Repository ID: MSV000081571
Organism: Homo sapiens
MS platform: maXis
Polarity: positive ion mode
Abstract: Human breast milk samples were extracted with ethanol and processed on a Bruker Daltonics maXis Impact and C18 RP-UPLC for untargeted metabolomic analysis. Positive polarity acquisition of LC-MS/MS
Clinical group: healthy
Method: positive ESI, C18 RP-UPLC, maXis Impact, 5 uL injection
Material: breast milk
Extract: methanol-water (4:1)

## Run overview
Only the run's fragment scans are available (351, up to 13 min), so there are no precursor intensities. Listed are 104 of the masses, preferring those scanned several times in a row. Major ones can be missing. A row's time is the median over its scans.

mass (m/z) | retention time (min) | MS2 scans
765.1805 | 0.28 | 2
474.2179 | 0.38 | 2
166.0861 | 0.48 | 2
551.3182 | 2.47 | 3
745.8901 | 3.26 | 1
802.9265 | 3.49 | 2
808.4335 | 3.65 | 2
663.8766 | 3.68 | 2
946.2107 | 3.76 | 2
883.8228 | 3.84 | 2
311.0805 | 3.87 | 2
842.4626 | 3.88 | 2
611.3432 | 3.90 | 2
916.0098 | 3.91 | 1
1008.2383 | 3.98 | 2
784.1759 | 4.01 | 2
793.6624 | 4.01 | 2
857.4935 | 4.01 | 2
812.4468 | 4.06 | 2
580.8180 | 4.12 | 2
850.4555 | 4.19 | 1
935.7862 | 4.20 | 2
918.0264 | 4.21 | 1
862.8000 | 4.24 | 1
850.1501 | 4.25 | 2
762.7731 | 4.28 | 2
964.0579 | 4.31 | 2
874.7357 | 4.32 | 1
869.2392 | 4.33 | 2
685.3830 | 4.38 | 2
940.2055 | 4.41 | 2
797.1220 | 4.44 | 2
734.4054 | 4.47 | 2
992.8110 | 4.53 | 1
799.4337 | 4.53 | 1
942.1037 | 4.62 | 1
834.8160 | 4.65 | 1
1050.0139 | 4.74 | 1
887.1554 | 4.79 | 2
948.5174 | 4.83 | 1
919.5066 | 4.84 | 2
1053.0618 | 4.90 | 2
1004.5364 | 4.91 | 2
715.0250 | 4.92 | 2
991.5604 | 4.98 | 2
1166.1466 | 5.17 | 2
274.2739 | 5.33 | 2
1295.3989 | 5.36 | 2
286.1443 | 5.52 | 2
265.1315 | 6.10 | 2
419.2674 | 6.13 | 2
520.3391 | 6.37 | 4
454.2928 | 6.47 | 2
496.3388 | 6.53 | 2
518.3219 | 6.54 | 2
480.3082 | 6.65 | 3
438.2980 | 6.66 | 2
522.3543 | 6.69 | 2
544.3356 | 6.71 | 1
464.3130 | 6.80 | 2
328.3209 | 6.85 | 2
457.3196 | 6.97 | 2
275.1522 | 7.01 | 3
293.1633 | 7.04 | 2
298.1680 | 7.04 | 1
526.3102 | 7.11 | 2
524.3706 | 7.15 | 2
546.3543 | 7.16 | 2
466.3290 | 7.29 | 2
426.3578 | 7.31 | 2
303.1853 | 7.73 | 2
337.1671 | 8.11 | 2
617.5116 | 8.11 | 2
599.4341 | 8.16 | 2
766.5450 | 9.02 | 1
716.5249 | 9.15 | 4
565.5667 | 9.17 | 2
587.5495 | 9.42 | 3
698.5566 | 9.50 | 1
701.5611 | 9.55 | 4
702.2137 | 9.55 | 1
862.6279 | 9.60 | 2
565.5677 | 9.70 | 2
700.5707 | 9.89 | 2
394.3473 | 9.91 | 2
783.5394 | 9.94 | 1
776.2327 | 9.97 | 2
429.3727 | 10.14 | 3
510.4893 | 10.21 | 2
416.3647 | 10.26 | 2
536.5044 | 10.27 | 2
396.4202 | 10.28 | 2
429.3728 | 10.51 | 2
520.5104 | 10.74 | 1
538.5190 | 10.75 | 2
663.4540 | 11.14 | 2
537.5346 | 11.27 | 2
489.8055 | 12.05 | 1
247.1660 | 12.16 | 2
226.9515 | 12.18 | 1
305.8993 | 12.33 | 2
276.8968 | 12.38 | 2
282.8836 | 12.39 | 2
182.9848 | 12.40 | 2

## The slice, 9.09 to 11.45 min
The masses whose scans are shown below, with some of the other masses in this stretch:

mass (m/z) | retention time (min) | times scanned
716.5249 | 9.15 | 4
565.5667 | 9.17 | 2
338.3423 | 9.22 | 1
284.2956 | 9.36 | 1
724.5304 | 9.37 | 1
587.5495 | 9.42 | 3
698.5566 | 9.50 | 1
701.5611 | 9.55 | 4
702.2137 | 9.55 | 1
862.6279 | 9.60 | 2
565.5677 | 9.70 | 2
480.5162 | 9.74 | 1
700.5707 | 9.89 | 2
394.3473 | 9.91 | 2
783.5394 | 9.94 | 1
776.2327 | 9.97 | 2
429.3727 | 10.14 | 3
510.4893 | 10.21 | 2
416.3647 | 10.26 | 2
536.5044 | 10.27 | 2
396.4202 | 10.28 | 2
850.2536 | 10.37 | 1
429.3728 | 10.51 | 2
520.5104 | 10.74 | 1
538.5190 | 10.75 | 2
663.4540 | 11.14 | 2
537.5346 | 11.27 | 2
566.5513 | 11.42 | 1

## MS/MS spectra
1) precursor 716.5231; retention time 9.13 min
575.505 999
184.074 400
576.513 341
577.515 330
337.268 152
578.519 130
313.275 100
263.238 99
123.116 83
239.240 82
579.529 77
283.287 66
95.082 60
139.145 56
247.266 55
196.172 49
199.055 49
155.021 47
The ion is C39H75NO8P+.
Peaks: 576.513 = C33H71NO4P+; 575.505 = C37H67O4+; 184.074 = C5H15NO4P+; 123.116 = C9H15+

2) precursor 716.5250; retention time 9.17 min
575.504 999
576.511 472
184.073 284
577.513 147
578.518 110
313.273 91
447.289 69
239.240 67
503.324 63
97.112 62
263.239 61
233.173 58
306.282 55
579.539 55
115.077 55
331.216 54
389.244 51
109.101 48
The ion is C39H75NO8P+. Likely class: Glycerophospholipids.
Peaks: 576.511 = C33H71NO4P+; 575.504 = C37H67O4+; 389.244 = C20H38O5P+; 313.273 = C19H37O3+; 184.073 = C5H15NO4P+; 109.101 = C8H13+

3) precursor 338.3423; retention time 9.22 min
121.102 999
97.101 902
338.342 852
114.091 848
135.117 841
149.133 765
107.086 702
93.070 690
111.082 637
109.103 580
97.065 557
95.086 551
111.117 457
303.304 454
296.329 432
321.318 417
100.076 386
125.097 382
The ion is C22H44NO+. Likely class: Fatty Acyls.
Peaks: 338.342 = C22H44NO+ (precursor); 303.304 = C22H39+ loss of H2O + NH3; 149.133 = C11H17+; 135.117 = C10H15+; 125.097 = C8H13O+; 121.102 = C9H13+; 114.091 = C6H12NO+; 111.117 = C8H15+; 107.086 = C8H11+; 100.076 = C5H10NO+; 97.101 = C7H13+; 97.065 = C6H9O+; 95.086 = C7H11+; 93.070 = C7H9+

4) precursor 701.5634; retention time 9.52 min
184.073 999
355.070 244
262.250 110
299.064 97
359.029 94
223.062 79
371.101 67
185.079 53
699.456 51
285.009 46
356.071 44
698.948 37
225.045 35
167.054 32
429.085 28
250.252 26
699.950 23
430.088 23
Ion C39H78N2O6P+, likely [M+H]+ of C39H77N2O6P; structure open.
Peaks: 184.073 = C5H15NO4P+

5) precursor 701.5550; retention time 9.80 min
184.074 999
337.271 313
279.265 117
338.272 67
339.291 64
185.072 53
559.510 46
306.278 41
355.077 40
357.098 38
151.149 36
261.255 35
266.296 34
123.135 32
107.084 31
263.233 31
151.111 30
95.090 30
[M+H]+ of SM 34:2;O2, C39H77N2O6P (rule-based lipid annotation). Only the total of carbons and double bonds is known.
Peaks: 306.278 = C20H36NO+; 184.074 = C5H15NO4P+

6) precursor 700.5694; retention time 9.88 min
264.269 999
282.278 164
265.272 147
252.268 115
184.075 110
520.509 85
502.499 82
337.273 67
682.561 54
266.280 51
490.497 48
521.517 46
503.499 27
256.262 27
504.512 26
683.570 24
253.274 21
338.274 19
HexCer 18:1;O2/16:0, C40H77NO8, [M+H]+; hexosylceramide by its class-specific fragments.
Peaks: 682.561 = C40H76NO7+ loss of H2O; 520.509 = C34H66NO2+; 502.499 = C34H64NO+; 490.497 = C33H64NO+; 337.273 = C21H37O3+; 282.278 = C18H36NO+; 264.269 = C18H34N+; 252.268 = C17H34N+

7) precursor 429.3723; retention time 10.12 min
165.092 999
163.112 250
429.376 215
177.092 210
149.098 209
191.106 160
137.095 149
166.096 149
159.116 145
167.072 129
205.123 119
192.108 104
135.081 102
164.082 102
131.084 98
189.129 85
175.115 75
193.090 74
The ion is C29H49O2+.
Peaks: 429.376 = C29H49O2+ (precursor); 205.123 = C13H17O2+; 191.106 = C12H15O2+; 177.092 = C11H13O2+; 165.092 = C10H13O2+; 164.082 = C10H12O2+•; 163.112 = C11H15O+; 159.116 = C12H15+; 135.081 = C9H11O+

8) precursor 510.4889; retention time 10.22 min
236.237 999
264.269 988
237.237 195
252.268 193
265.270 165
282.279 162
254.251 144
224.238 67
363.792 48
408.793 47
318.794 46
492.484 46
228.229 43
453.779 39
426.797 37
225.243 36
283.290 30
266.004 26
Fragments are those of a ceramide. Mass fits Cer 32:1;O2, C32H63NO3, as [M+H]+. Sum composition; the individual chains are not resolved.
Peaks: 282.279 = C18H36NO+; 264.269 = C18H34N+; 252.268 = C17H34N+; 236.237 = C16H30N+; 224.238 = C15H30N+

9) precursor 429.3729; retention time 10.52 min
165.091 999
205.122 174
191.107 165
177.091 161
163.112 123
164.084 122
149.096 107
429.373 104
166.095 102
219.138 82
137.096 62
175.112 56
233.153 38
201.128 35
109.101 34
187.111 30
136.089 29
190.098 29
The ion is C29H49O2+. Likely class: Prenol lipids.
Peaks: 429.373 = C29H49O2+ (precursor); 219.138 = C14H19O2+; 205.122 = C13H17O2+; 191.107 = C12H15O2+; 177.091 = C11H13O2+; 175.112 = C12H15O+; 165.091 = C10H13O2+; 164.084 = C10H12O2+•; 163.112 = C11H15O+; 149.096 = C10H13O+; 137.096 = C9H13O+
Chance of each structure for C29H48O2 [M+H]+: Cc1c(C)c2c(c(C)c1O)CCC(C)(C=CCC(C)CCCC(C)CCCC(C)C)O2, p=0.26; something else, p=0.74

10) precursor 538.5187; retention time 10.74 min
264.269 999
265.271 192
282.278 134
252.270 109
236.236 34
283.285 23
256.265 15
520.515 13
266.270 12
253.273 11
ceramide; Cer 18:1;O2/16:0; C34H67NO3; [M+H]+. Double-bond positions are not determined.
Peaks: 282.278 = C18H36NO+; 264.269 = C18H34N+

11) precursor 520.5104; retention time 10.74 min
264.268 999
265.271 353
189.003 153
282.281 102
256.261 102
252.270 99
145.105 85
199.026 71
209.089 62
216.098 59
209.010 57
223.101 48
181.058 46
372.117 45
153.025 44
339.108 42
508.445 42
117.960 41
Cer 18:1;O2/16:0, C34H67NO3, [M+H-H2O]+; ceramide by its class-specific fragments. Double-bond positions are not determined.
Peaks: 264.268 = C18H34N+

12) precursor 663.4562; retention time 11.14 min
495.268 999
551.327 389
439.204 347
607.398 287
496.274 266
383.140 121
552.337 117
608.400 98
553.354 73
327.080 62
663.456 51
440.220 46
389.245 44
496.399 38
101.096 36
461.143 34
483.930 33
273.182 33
[M+H]+ of Tris(2,4-di-tert-butylphenyl)phosphate (C42H63O4P); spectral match. CC(C)(C)c1ccc(OP(=O)(Oc2ccc(C(C)(C)C)cc2C(C)(C)C)Oc2ccc(C(C)(C)C)cc2C(C)(C)C)c(C(C)(C)C)c1.
Peaks: 663.456 = C42H64O4P+ (precursor); 552.337 = C34H49O4P+•; 551.327 = C34H48O4P+; 495.268 = C30H40O4P+; 439.204 = C26H32O4P+; 383.140 = C22H24O4P+

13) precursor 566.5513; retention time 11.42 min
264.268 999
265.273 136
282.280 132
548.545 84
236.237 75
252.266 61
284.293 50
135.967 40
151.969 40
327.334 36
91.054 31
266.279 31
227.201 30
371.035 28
ceramide; Cer 18:1;O2/18:0; C36H71NO3; [M+H]+.
Peaks: 284.293 = C18H38NO+; 282.280 = C18H36NO+; 264.268 = C18H34N+; 236.237 = C16H30N+

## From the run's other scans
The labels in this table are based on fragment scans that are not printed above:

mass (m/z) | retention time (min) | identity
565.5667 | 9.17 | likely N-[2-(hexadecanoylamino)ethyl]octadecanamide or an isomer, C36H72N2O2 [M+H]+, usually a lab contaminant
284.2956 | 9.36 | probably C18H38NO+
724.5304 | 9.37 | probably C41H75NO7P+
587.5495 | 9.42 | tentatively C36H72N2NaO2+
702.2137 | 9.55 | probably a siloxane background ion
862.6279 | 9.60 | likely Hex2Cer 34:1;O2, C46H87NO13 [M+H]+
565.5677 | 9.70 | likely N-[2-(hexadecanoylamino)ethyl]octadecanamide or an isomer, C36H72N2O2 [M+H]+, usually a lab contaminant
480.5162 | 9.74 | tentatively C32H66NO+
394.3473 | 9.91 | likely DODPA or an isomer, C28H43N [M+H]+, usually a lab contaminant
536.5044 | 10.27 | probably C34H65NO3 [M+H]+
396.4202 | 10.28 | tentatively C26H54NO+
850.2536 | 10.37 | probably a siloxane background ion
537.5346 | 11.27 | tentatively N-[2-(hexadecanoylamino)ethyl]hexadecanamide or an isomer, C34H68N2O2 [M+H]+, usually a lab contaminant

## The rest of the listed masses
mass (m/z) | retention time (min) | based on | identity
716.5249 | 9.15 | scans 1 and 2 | C39H75NO8P+
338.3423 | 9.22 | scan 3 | C22H44NO+
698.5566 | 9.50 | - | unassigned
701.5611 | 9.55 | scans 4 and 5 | SM 34:2;O2, C39H77N2O6P [M+H]+
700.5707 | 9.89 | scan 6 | HexCer 18:1;O2/16:0, C40H77NO8 [M+H]+
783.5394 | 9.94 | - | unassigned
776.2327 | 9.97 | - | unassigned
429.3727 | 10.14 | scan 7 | C29H49O2+
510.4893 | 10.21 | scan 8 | Cer 32:1;O2, C32H63NO3 [M+H]+
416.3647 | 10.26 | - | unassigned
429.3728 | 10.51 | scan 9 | C29H49O2+
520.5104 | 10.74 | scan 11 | Cer 18:1;O2/16:0, C34H67NO3 [M+H-H2O]+
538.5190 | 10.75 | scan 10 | Cer 18:1;O2/16:0, C34H67NO3 [M+H]+
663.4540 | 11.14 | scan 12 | putatively Tris(2,4-di-tert-butylphenyl)phosphate, C42H63O4P [M+H]+, usually a lab contaminant
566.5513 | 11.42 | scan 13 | Cer 18:1;O2/18:0, C36H71NO3 [M+H]+